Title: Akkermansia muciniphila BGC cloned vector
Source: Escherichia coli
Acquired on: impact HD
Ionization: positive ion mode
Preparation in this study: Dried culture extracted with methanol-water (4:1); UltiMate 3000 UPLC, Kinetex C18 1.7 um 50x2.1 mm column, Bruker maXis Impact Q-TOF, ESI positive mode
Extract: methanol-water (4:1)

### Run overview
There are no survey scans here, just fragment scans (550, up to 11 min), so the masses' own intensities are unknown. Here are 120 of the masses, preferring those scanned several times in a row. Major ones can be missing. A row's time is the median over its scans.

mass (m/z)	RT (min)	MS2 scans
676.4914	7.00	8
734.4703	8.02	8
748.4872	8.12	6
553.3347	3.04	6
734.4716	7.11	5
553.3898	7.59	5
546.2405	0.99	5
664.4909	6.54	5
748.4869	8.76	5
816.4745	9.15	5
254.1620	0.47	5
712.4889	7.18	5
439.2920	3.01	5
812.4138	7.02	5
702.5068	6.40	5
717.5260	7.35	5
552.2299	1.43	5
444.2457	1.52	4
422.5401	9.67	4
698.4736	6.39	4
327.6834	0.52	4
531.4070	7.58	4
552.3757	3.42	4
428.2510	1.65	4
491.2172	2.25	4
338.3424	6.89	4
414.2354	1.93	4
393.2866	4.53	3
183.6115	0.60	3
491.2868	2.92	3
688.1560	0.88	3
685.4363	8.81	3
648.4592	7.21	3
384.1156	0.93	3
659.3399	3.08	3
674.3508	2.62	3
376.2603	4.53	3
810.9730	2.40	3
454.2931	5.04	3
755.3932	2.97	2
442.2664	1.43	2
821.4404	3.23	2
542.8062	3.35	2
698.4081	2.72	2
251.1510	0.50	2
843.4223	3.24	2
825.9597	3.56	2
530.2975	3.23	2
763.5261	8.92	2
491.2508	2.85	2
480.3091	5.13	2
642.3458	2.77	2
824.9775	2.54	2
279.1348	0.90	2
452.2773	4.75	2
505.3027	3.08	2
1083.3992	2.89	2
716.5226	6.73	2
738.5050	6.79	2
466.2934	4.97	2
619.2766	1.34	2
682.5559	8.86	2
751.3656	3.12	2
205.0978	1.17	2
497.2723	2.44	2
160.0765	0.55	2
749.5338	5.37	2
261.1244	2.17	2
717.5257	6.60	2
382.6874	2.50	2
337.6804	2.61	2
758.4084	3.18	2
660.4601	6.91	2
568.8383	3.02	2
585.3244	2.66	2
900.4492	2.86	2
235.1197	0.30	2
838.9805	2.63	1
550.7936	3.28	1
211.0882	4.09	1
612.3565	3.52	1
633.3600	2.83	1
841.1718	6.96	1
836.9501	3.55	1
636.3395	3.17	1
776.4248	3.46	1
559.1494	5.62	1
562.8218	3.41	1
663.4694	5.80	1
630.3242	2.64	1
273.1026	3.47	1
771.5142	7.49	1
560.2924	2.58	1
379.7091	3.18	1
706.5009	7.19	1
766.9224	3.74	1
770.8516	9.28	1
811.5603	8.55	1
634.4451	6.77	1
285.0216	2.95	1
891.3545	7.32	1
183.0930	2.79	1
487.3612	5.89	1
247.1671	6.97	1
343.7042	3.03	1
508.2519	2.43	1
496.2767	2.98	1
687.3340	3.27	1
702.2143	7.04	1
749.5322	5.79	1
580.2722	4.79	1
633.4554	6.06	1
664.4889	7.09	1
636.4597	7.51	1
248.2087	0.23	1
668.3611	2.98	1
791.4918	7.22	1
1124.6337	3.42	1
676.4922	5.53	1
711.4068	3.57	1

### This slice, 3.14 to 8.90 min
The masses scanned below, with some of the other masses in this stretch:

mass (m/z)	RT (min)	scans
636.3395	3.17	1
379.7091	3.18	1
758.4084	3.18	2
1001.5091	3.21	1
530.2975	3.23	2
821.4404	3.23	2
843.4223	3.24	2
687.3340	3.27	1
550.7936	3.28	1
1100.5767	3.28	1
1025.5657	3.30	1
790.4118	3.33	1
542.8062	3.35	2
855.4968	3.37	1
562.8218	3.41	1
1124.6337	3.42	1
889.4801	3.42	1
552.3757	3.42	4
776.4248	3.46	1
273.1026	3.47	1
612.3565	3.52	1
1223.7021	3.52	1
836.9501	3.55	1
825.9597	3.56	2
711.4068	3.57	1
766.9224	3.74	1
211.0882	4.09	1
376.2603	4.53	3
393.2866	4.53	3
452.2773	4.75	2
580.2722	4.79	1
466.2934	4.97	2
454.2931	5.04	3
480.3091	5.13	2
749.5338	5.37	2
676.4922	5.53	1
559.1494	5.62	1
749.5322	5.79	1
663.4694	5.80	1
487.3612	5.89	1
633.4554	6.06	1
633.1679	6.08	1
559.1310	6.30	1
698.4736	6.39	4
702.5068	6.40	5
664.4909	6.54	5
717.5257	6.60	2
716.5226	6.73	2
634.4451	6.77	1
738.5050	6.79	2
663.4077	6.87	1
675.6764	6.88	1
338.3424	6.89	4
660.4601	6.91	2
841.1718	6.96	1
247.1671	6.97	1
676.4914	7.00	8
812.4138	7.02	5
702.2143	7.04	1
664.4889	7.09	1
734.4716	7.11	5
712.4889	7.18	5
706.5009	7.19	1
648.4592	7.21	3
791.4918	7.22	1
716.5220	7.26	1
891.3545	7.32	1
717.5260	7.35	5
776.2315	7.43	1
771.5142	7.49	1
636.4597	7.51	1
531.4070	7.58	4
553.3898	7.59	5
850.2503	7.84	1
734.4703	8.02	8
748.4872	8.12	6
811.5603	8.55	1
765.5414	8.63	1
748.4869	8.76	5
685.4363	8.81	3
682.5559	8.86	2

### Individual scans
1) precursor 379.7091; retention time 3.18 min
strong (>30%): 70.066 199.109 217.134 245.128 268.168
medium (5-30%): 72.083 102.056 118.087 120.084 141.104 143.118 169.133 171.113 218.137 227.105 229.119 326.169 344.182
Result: Low-mass fragments fit 118.087 C5H12NO2+, 102.056 C4H8NO2+, 70.066 C4H8N+. Often a marker: 70.066 (proline immonium); isomers are possible.

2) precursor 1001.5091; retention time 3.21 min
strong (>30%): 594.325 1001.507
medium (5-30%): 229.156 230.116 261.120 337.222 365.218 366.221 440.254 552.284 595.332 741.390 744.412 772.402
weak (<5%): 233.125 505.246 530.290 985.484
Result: Tentatively CCC(C)C(NC(=O)C1CCCN1C(=O)CNC(=O)C1CCCN1C(=O)C(Cc1ccccc1)NC(=O)C1CCCN1C(=O)C(N)Cc1ccc(O)cc1)C(=O)N1CCCC1C(=O)NC(CC(N)=O)C(=O)O or a related isomer (C50H68N10O12, [M+H]+). Likely class: Carboxylic acids and derivatives.
Ranked candidates for C50H68N10O12 [M+H]+:
- CCC(C)C(NC(=O)C1CCCN1C(=O)CNC(=O)C1CCCN1C(=O)C(Cc1ccccc1)NC(=O)C1CCCN1C(=O)C(N)Cc1ccc(O)cc1)C(=O)N1CCCC1C(=O)NC(CC(N)=O)C(=O)O: 0.38
- something else: 0.62
Annotated peaks:
- 1001.507 precursor
- 985.484 C49H65N10O12+ (CH4 lost)
- 229.156 C11H21N2O3+

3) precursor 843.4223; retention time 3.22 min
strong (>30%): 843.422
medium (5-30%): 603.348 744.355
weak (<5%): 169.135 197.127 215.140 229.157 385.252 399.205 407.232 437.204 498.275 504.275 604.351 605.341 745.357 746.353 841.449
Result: Ion C38H60N8NaO12+, likely [M+Na]+ of C38H60N8O12; structure open. This ion alone may not settle the call.
Annotated peaks:
- 843.422 precursor
- 169.135 C9H17N2O+

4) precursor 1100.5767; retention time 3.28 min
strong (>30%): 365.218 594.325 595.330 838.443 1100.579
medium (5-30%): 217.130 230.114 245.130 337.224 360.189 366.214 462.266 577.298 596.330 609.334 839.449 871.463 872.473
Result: The ion is C55H78N11O13+.
Annotated peaks:
- 1100.579 precursor
- 245.130 C14H17N2O2+
- 217.130 C8H17N4O3+

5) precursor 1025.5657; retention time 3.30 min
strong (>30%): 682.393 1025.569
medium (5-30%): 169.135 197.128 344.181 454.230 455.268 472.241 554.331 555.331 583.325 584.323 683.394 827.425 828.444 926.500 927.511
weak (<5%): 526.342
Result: Best ion formula, uncertain: C50H77N10O13+.
Annotated peaks:
- 1025.569 precursor
- 169.135 C9H17N2O+

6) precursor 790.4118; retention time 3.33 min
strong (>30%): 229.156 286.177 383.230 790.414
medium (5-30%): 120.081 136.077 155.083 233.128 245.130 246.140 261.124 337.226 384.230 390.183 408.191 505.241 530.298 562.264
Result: Likely CCC(C)C(NC(=O)C1CCCN1C(=O)CNC(=O)C1CCCN1C(=O)C(Cc1ccccc1)NC(=O)C1CCCN1C(=O)C(N)Cc1ccc(O)cc1)C(=O)O or a close isomer (C41H55N7O9, [M+H]+).
Annotated peaks:
- 790.414 precursor
- 562.264 C25H36N7O8+
- 245.130 C14H17N2O2+
- 229.156 C11H21N2O3+
- 155.083 C7H11N2O2+
- 136.077 C8H10NO+
- 120.081 C8H10N+

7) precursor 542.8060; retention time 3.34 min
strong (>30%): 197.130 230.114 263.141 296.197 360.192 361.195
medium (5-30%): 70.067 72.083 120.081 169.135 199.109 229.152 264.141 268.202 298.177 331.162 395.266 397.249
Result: Low-mass fragments fit 120.081 C8H10N+.

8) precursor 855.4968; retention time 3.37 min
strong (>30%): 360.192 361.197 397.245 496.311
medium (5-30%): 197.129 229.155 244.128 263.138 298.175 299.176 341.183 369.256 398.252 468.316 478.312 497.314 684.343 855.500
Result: Tentatively CC(C)C(NC(=O)C(NC(=O)C1CCCN1C(=O)C(N)C(C)O)C(C)C)C(=O)NC(C(=O)N1CCCC1C(=O)N1CCCC1C(=O)NC(Cc1ccccc1)C(=O)O)C(C)C or a related isomer (C43H66N8O10, [M+H]+). Likely class: Polypeptides.
Annotated peaks:
- 855.500 precursor
- 298.175 C9H24N5O6+
- 244.128 C5H18N5O6+
- 197.129 C10H17N2O2+

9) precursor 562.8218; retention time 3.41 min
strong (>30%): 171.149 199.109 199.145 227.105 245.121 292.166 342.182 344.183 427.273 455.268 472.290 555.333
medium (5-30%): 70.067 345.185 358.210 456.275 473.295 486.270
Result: Unknown.

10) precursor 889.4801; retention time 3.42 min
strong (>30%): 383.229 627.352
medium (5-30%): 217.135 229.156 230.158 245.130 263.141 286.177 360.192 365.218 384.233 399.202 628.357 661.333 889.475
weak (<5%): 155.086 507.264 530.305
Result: Tentatively CCC(C)C(NC(=O)C1CCCN1C(=O)CNC(=O)C1CCCN1C(=O)C(Cc1ccccc1)NC(=O)C1CCCN1C(=O)C(Cc1ccc(O)cc1)NC(=O)C(N)C(C)C)C(=O)O or a related isomer (C46H64N8O10, [M+H]+). Likely class: Carboxylic acids and derivatives.
Ranked candidates for C46H64N8O10 [M+H]+:
- CCC(C)C(NC(=O)C1CCCN1C(=O)CNC(=O)C1CCCN1C(=O)C(Cc1ccccc1)NC(=O)C1CCCN1C(=O)C(Cc1ccc(O)cc1)NC(=O)C(N)C(C)C)C(=O)O: 0.38
- something else: 0.62
Annotated peaks:
- 263.141 C14H19N2O3+
- 245.130 C14H17N2O2+
- 229.156 C11H21N2O3+
- 217.135 C13H17N2O+

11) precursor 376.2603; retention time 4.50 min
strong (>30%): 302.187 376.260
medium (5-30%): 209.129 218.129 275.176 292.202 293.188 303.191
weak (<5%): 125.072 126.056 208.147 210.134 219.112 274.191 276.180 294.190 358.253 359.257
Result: [M+H]+ of C21H33N3O3, probably CC(C)(C)C(=O)Nc1cc(NC(=O)C(C)(C)C)cc(NC(=O)C(C)(C)C)c1. Likely class: Benzene and substituted derivatives.
Ranked candidates for C21H33N3O3 [M+H]+:
- CC(C)(C)C(=O)Nc1cc(NC(=O)C(C)(C)C)cc(NC(=O)C(C)(C)C)c1: 0.71
- something else: 0.29
Annotated peaks:
- 376.260 precursor
- 358.253 C21H32N3O2+ (H2O lost)
- 302.187 C17H24N3O2+ (C4H10O lost)
- 293.188 C16H25N2O3+ (C5H9N lost)
- 292.202 C16H26N3O2+ (*Nc1cc(NC(=O)C(C)(C)C)cc(NC(=O)C(C)(C)C)c1)
- 275.176 C16H23N2O2+ (*c1cc(NC(=O)C(C)(C)C)cc(NC(=O)C(C)(C)C)c1)
- 274.191 C16H24N3O+ (C5H10O2 lost)
- 219.112 C12H15N2O2+ (C9H19NO lost)
- 218.129 C12H16N3O+ (C9H18O2 lost)
- 209.129 C11H17N2O2+ (C10H17NO lost)
- 208.147 C11H18N3O+ (C10H16O2 lost)
- 126.056 C6H8NO2+
- 125.072 C6H9N2O+

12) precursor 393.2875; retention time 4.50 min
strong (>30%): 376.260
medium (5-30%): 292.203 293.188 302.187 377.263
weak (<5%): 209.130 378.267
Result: Elutes with scan 11, and the two masses fit one molecule, C21H33N3O3, as [M+H]+ there and [M+NH4]+ here. [M+NH4]+ of C21H33N3O3; best candidate, uncertain: CC(C)(C)C(=O)Nc1cc(NC(=O)C(C)(C)C)cc(NC(=O)C(C)(C)C)c1. Likely class: Benzene and substituted derivatives.
Ranked candidates for C21H33N3O3 [M+NH4]+:
- CC(C)(C)C(=O)Nc1cc(NC(=O)C(C)(C)C)cc(NC(=O)C(C)(C)C)c1: 0.67
- N-[3,5-bis(2-methylbutanoylamino)phenyl]-2-methylbutanamide, CCC(C)C(=O)Nc1cc(NC(=O)C(C)CC)cc(NC(=O)C(C)CC)c1: 0.05
- something else: 0.28
Annotated peaks:
- 376.260 C21H34N3O3+ (NH3 lost)
- 293.188 C16H25N2O3+ (C5H12N2 lost)
- 292.203 C16H26N3O2+ (C5H11NO lost)
- 209.130 C11H17N2O2+ (C10H20N2O lost)

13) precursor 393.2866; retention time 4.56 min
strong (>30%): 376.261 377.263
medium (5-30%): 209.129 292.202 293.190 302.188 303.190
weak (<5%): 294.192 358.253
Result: Comes out with scan 11, and the two masses fit one molecule, C21H33N3O3, as [M+H]+ there and [M+NH4]+ here. [M+NH4]+ of C21H33N3O3; best candidate, uncertain: CC(C)(C)C(=O)Nc1cc(NC(=O)C(C)(C)C)cc(NC(=O)C(C)(C)C)c1. Likely class: Benzene and substituted derivatives.
Ranked candidates for C21H33N3O3 [M+NH4]+:
- CC(C)(C)C(=O)Nc1cc(NC(=O)C(C)(C)C)cc(NC(=O)C(C)(C)C)c1: 0.67
- N-[3,5-bis(2-methylbutanoylamino)phenyl]-2-methylbutanamide, CCC(C)C(=O)Nc1cc(NC(=O)C(C)CC)cc(NC(=O)C(C)CC)c1: 0.05
- something else: 0.28
Annotated peaks:
- 376.261 C21H34N3O3+ (NH3 lost)
- 293.190 C16H25N2O3+ (C5H12N2 lost)
- 292.202 C16H26N3O2+ (C5H11NO lost)
- 209.129 C11H17N2O2+ (C10H20N2O lost)

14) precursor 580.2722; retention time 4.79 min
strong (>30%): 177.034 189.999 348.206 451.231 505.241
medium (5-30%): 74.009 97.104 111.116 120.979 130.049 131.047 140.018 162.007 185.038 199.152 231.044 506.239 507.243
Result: Ion C25H46N3O8S2+, likely [M+H]+ of C25H45N3O8S2; structure open. Likely class: Carboxylic acids and derivatives.
Annotated peaks:
- 506.239 C22H40N3O6S2+ (C3H6O2 lost)
- 505.241 C23H41N2O6S2+ (C2H5NO2 lost)
- 451.231 C20H39N2O5S2+ (C5H7NO3 lost)
- 199.152 C12H23S+
- 189.999 C5H4NO7+
- 185.038 C7H9N2O2S+
- 140.018 C6H6NOS+
- 120.979 C3H5OS2+

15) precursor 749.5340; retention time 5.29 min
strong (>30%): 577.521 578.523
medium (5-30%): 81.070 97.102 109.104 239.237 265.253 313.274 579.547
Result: Best ion formula, uncertain: C40H78O10P+.
Annotated peaks:
- 577.521 C37H69O4+ (C3H9O6P lost)
- 313.274 C19H37O3+
- 265.253 C18H33O+
- 239.237 C16H31O+
- 97.102 C7H13+
- 81.070 C6H9+

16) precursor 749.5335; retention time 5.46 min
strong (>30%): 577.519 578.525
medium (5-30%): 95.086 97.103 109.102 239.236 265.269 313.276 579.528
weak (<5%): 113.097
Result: Best ion formula, uncertain: C40H78O10P+.
Annotated peaks:
- 577.519 C37H69O4+ (C3H9O6P lost)
- 313.276 C19H37O3+
- 113.097 C7H13O+
- 109.102 C8H13+
- 97.103 C7H13+
- 95.086 C7H11+

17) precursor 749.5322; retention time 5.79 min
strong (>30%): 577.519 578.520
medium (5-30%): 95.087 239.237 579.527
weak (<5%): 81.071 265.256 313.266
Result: Best ion formula, uncertain: C40H78O10P+.
Annotated peaks:
- 239.237 C16H31O+

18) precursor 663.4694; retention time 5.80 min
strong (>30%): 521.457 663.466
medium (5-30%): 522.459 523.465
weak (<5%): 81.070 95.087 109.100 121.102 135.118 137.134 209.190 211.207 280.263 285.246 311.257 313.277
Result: Best ion formula, uncertain: C33H68NaO11+. This ion alone may not settle the call.
Annotated peaks:
- 663.466 precursor
- 521.457 C31H62NaO4+ (C2H6O7 lost)
- 211.207 C14H27O+
- 137.134 C10H17+
- 135.118 C10H15+
- 95.087 C7H11+

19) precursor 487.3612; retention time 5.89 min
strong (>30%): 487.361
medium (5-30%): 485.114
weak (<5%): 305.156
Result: The ion is C25H52NaO7+. This ion alone may not settle the call.

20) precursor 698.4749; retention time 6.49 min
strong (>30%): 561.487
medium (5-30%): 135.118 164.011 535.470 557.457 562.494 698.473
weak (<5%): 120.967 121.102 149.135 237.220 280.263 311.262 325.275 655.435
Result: Probably PE 31:1, C36H70NO8P, as [M+Na]+. This ion alone may not settle the call.
Annotated peaks:
- 698.473 precursor
- 561.487 C34H66NaO4+ (C2H4NO4P lost)
- 557.457 C34H62NaO4+ (C2H8NO4P lost)
- 311.262 C19H35O3+
- 237.220 C14H30NaO+
- 135.118 C10H15+
- 121.102 C9H13+

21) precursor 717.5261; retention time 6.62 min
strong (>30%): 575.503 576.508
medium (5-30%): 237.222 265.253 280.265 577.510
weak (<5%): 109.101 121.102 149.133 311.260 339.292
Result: Best ion formula, uncertain: C39H75NO8P+. What was isolated is the M+1 isotope of that ion.

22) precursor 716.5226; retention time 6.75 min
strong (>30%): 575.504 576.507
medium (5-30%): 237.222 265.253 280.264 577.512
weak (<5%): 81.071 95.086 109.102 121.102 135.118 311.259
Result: Fragments are those of a phosphatidylethanolamine. Mass fits PE 34:2, C39H74NO8P, as [M+H]+.
Annotated peaks:
- 575.504 C37H67O4+ (C2H8NO4P lost)
- 280.264 C18H34NO+
- 265.253 C18H33O+
- 237.222 C16H29O+
- 135.118 C10H15+
- 95.086 C7H11+

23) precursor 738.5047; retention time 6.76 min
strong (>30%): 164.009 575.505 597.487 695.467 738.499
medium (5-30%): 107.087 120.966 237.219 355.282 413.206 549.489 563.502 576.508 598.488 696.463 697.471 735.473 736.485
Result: Appears at about the same time as scan 22, and the two masses fit one molecule, C39H74NO8P, as [M+H]+ there and [M+Na]+ here. From this scan alone: Neutral losses: C3H6 to 696.463, C2H8NO4P to 597.487. Low-mass fragments fit 107.087 C8H11+.

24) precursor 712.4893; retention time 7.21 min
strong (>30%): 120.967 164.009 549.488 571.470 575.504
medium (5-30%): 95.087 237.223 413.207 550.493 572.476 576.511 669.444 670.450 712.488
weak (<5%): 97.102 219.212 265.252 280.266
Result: Ion C37H72NNaO8P+, likely [M+Na]+ of C37H72NO8P; structure open. Likely class: Glycerophospholipids.
Annotated peaks:
- 712.488 precursor
- 575.504 C35H68NaO4+ (C2H4NO4P lost)
- 571.470 C35H64NaO4+ (C2H8NO4P lost)
- 413.207 C19H35NaO6P+
- 280.266 C18H34NO+
- 265.252 C16H34NaO+
- 237.223 C16H29O+
- 219.212 C16H27+
- 164.009 C2H8NNaO4P+
- 97.102 C7H13+
- 95.087 C7H11+

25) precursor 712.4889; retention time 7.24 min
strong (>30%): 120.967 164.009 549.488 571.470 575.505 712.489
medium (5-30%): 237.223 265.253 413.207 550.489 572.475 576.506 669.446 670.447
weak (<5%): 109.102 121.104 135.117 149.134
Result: Ion C37H72NNaO8P+, likely [M+Na]+ of C37H72NO8P; structure open.
Annotated peaks:
- 712.489 precursor
- 669.446 C35H67NaO8P+ (C2H5N lost)
- 575.505 C35H68NaO4+ (C2H4NO4P lost)
- 571.470 C35H64NaO4+ (C2H8NO4P lost)
- 413.207 C19H35NaO6P+
- 237.223 C16H29O+
- 164.009 C2H8NNaO4P+
- 149.134 C11H17+
- 135.117 C10H15+
- 109.102 C8H13+

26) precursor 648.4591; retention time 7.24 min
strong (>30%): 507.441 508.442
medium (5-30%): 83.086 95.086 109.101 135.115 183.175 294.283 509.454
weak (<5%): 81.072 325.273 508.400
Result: [M+H]+ of PE 29:1, C34H66NO8P (rule-based lipid annotation). Sum composition; the individual chains are not resolved.
Annotated peaks:
- 507.441 C32H59O4+ (C2H8NO4P lost)
- 325.273 C20H37O3+
- 183.175 C12H23O+
- 109.101 C8H13+
- 95.086 C7H11+
- 83.086 C6H11+

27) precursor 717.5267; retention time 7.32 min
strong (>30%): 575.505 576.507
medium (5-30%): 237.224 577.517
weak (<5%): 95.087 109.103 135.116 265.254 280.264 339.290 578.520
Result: Best ion formula, uncertain: C39H75NO8P+. What was isolated is the M+1 isotope of that ion.

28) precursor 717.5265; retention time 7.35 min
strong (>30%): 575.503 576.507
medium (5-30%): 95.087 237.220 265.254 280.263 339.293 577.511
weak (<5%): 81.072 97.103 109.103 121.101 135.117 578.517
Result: The ion is C39H75NO8P+. Likely class: Glycerophospholipids. What was isolated is the M+1 isotope of that ion.

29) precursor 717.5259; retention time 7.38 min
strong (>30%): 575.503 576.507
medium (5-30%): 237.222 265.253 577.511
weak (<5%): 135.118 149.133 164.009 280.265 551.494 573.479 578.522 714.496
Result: The ion is C39H75NO8P+. Likely class: Glycerophospholipids. What was isolated is the M+1 isotope of that ion.

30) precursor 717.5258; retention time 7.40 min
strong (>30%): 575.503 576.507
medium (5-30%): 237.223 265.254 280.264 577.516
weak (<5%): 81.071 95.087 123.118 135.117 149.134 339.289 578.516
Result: Best ion formula, uncertain: C39H75NO8P+. What was isolated is the M+1 isotope of that ion.

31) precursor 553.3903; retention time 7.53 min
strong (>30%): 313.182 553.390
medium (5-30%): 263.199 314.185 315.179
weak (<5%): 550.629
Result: Ion C30H58NaO5S+, likely [M+Na]+ of C30H58O5S; structure open.
Ranked candidates for C30H58O5S [M+Na]+:
- Didodecyl 3,3'-sulphinylbispropionate, CCCCCCCCCCCCOC(=O)CC[S+]([O-])CCC(=O)OCCCCCCCCCCCC: 0.37
- something else: 0.63
Annotated peaks:
- 553.390 precursor
- 313.182 C15H30NaO3S+
- 263.199 C15H28NaO2+

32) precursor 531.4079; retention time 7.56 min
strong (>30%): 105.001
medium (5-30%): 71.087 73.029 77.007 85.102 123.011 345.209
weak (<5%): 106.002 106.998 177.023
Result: Elutes with scan 31, and together they fit one molecule, C30H58O5S, as [M+Na]+ there and [M+H]+ here. That would make the ion C30H59O5S+.
Ranked candidates for C30H58O5S [M+H]+:
- Didodecyl 3,3'-sulphinylbispropionate, CCCCCCCCCCCCOC(=O)CC[S+]([O-])CCC(=O)OCCCCCCCCCCCC: 0.44
- CCCCCCCCCCCCOC(=O)CCSCCC(=O)OCCCCCCC(O)CCCCC: 0.04
- CCCCCCCCCCCCOC(=O)CCSCC(O)C(=O)OCCCCCCCCCCCC: 0.03
- CCCCCCCCCCCCOC(=O)CCSCCC(=O)OCCCCCCCCCCCCO (in silico): 0.03
- something else: 0.46
Annotated peaks:
- 345.209 C18H33O4S+ (C12H26O lost)
- 123.011 C3H7O3S+
- 106.998 C2H3O5+
- 105.001 C3H5O2S+
- 85.102 C6H13+
- 77.007 C2H5OS+
- 73.029 C3H5O2+
- 71.087 C5H11+

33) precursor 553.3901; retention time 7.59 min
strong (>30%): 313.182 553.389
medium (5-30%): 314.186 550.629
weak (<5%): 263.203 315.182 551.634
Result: Ion C30H58NaO5S+, likely [M+Na]+ of C30H58O5S; structure open.
Ranked candidates for C30H58O5S [M+Na]+:
- Didodecyl 3,3'-sulphinylbispropionate, CCCCCCCCCCCCOC(=O)CC[S+]([O-])CCC(=O)OCCCCCCCCCCCC: 0.37
- something else: 0.63
Annotated peaks:
- 553.389 precursor
- 313.182 C15H30NaO3S+
- 263.203 C17H27O2+

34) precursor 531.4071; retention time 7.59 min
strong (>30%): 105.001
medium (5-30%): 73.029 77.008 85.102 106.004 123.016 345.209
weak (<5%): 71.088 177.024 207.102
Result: Elutes with scan 31, and together they fit one molecule, C30H58O5S, as [M+Na]+ there and [M+H]+ here. The ion is then C30H59O5S+.
Ranked candidates for C30H58O5S [M+H]+:
- Didodecyl 3,3'-sulphinylbispropionate, CCCCCCCCCCCCOC(=O)CC[S+]([O-])CCC(=O)OCCCCCCCCCCCC: 0.44
- CCCCCCCCCCCCOC(=O)CCSCCC(=O)OCCCCCCC(O)CCCCC: 0.04
- CCCCCCCCCCCCOC(=O)CCSCC(O)C(=O)OCCCCCCCCCCCC: 0.03
- CCCCCCCCCCCCOC(=O)CCSCCC(=O)OCCCCCCCCCCCCO (in silico): 0.03
- something else: 0.46
Annotated peaks:
- 345.209 C18H33O4S+ (C12H26O lost)
- 207.102 C12H15O3+
- 177.024 C6H9O4S+
- 105.001 C3H5O2S+
- 85.102 C6H13+
- 73.029 C3H5O2+

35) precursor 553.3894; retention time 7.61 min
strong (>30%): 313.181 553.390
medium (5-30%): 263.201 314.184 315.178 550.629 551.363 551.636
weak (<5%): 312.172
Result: Best ion formula, uncertain: C30H58NaO5S+.
Ranked candidates for C30H58O5S [M+Na]+:
- Didodecyl 3,3'-sulphinylbispropionate, CCCCCCCCCCCCOC(=O)CC[S+]([O-])CCC(=O)OCCCCCCCCCCCC: 0.37
- something else: 0.63
Annotated peaks:
- 553.390 precursor
- 313.181 C15H30NaO3S+

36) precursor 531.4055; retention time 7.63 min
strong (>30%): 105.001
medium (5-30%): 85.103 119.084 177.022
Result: Appears at about the same time as scan 31, and the two masses fit one molecule, C30H58O5S, as [M+Na]+ there and [M+H]+ here. That would make the ion C30H59O5S+.
Annotated peaks:
- 177.022 C6H9O4S+
- 105.001 C3H5O2S+
- 85.103 C6H13+

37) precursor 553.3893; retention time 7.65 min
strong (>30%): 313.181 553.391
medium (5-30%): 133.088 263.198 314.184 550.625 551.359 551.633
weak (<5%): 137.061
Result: Best ion formula, uncertain: C30H58NaO5S+.
Ranked candidates for C30H58O5S [M+Na]+:
- Didodecyl 3,3'-sulphinylbispropionate, CCCCCCCCCCCCOC(=O)CC[S+]([O-])CCC(=O)OCCCCCCCCCCCC: 0.37
- something else: 0.63
Annotated peaks:
- 553.391 precursor
- 313.181 C15H30NaO3S+
- 263.198 C15H28NaO2+
- 137.061 C8H9O2+

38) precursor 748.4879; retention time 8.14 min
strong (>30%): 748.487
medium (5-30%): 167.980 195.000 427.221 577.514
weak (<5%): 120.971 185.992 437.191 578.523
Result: Best ion formula, uncertain: C40H72NNaO8P+.

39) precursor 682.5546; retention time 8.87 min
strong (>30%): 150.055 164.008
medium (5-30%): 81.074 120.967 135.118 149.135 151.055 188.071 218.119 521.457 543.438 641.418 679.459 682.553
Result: [M+H]+ of C47H71NO2; best candidate, uncertain: CC(C)=CCCC(C)=CCCC(C)=CCCC(C)=CCCC(C)=CCCC(C)=CCCC(C)=CCCC(C)=CCc1cc(C(=O)O)ccc1N. Much of the strong signal is not assigned to this ion.

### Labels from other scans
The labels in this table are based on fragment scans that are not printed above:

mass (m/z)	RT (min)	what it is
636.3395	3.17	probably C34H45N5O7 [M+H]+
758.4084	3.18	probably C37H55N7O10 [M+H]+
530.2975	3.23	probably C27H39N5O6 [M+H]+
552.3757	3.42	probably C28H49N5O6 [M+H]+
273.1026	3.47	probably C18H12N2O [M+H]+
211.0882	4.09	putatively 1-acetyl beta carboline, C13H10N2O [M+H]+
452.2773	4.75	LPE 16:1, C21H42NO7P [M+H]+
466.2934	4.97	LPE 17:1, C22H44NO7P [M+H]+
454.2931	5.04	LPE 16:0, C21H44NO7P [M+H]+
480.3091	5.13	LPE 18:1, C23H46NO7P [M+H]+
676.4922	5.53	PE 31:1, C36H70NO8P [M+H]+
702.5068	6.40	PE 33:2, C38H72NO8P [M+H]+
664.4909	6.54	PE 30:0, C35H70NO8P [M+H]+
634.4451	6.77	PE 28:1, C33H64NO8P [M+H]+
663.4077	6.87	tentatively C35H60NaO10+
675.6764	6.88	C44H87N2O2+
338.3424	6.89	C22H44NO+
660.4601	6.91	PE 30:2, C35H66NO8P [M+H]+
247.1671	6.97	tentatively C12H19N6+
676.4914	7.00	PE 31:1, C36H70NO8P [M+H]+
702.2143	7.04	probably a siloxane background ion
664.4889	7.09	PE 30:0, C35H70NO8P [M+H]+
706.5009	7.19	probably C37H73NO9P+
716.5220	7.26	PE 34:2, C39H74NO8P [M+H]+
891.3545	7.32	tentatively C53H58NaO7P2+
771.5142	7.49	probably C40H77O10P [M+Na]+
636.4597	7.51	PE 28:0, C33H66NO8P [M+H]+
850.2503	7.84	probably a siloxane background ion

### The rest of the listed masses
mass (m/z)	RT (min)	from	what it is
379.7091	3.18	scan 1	unknown
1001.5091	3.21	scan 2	tentatively CCC(C)C(NC(=O)C1CCCN1C(=O)CNC(=O)C1CCCN1C(=O)C(Cc1ccccc1)NC(=O)C1CCCN1C(=O)C(N)Cc1ccc(O)cc1)C(=O)N1CCCC1C(=O)NC(CC(N)=O)C(=O)O or an isomer, C50H68N10O12 [M+H]+
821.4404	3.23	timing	probably [M+H]+ of the molecule that gives 843.4223 (C38H60N8O12)
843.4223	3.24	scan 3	probably C38H60N8O12 [M+Na]+
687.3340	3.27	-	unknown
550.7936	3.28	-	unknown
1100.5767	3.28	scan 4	C55H78N11O13+
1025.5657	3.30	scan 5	tentatively C50H77N10O13+
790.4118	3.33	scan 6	likely CCC(C)C(NC(=O)C1CCCN1C(=O)CNC(=O)C1CCCN1C(=O)C(Cc1ccccc1)NC(=O)C1CCCN1C(=O)C(N)Cc1ccc(O)cc1)C(=O)O or an isomer, C41H55N7O9 [M+H]+
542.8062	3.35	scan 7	unknown
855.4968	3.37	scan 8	tentatively CC(C)C(NC(=O)C(NC(=O)C1CCCN1C(=O)C(N)C(C)O)C(C)C)C(=O)NC(C(=O)N1CCCC1C(=O)N1CCCC1C(=O)NC(Cc1ccccc1)C(=O)O)C(C)C or an isomer, C43H66N8O10 [M+H]+
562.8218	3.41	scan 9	unknown
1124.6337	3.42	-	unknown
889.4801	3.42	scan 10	tentatively CCC(C)C(NC(=O)C1CCCN1C(=O)CNC(=O)C1CCCN1C(=O)C(Cc1ccccc1)NC(=O)C1CCCN1C(=O)C(Cc1ccc(O)cc1)NC(=O)C(N)C(C)C)C(=O)O or an isomer, C46H64N8O10 [M+H]+
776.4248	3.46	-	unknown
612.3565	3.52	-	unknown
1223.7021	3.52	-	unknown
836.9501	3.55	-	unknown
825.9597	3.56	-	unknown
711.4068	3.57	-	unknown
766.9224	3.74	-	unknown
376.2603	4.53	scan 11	likely CC(C)(C)C(=O)Nc1cc(NC(=O)C(C)(C)C)cc(NC(=O)C(C)(C)C)c1, C21H33N3O3 [M+H]+, usually a lab contaminant
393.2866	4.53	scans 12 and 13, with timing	probably [M+NH4]+ of the molecule that gives 376.2603 (C21H33N3O3), usually a lab contaminant
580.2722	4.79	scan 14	probably C25H45N3O8S2 [M+H]+
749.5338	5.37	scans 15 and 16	tentatively C40H78O10P+
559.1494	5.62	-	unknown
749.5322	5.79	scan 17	tentatively C40H78O10P+
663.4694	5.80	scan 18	tentatively C33H68NaO11+
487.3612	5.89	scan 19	probably C25H52NaO7+
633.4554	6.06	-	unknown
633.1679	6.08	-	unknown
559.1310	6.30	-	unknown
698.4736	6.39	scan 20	likely PE 31:1, C36H70NO8P [M+Na]+
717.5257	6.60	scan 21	perhaps an isotope peak of C39H75NO8P+
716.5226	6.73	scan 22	PE 34:2, C39H74NO8P [M+H]+
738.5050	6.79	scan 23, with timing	probably [M+Na]+ of the molecule that gives 716.5226 (PE 34:2)
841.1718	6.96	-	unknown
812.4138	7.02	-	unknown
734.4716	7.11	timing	probably [M+2Na-H]+ of the molecule that gives 712.4889 (C37H72NO8P)
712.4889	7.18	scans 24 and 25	probably C37H72NO8P [M+Na]+
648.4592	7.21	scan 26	PE 29:1, C34H66NO8P [M+H]+
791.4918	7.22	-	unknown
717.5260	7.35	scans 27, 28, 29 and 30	perhaps an isotope peak of C39H75NO8P+
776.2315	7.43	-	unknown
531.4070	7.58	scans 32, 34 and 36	probably C30H58O5S [M+H]+
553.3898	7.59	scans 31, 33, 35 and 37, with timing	probably [M+Na]+ of the molecule that gives 531.4070 (C30H58O5S)
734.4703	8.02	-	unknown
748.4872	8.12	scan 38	tentatively C40H72NNaO8P+
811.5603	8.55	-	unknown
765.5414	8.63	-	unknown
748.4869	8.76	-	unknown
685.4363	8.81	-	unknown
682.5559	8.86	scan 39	tentatively CC(C)=CCCC(C)=CCCC(C)=CCCC(C)=CCCC(C)=CCCC(C)=CCCC(C)=CCCC(C)=CCc1cc(C(=O)O)ccc1N, C47H71NO2 [M+H]+ (the spectrum may be mixed)

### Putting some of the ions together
- At 3.24 min, 2 masses probably come from one molecule, C38H60N8O12: 843.4223 [M+Na]+ and 821.4404 [M+H]+.
- At 4.53 min, 2 masses probably come from one molecule, likely CC(C)(C)C(=O)Nc1cc(NC(=O)C(C)(C)C)cc(NC(=O)C(C)(C)C)c1 (C21H33N3O3), usually a lab contaminant: 376.2603 [M+H]+ and 393.2866 [M+NH4]+.
- At 6.73 min, 2 masses probably come from one molecule, PE 34:2 (C39H74NO8P): 716.5226 [M+H]+ and 738.5050 [M+Na]+.
- At 7.18 min, 2 masses probably come from one molecule, C37H72NO8P: 712.4889 [M+Na]+ and 734.4716 [M+2Na-H]+.
- At 7.58 min, 2 masses probably come from one molecule, C30H58O5S: 531.4070 [M+H]+ and 553.3898 [M+Na]+.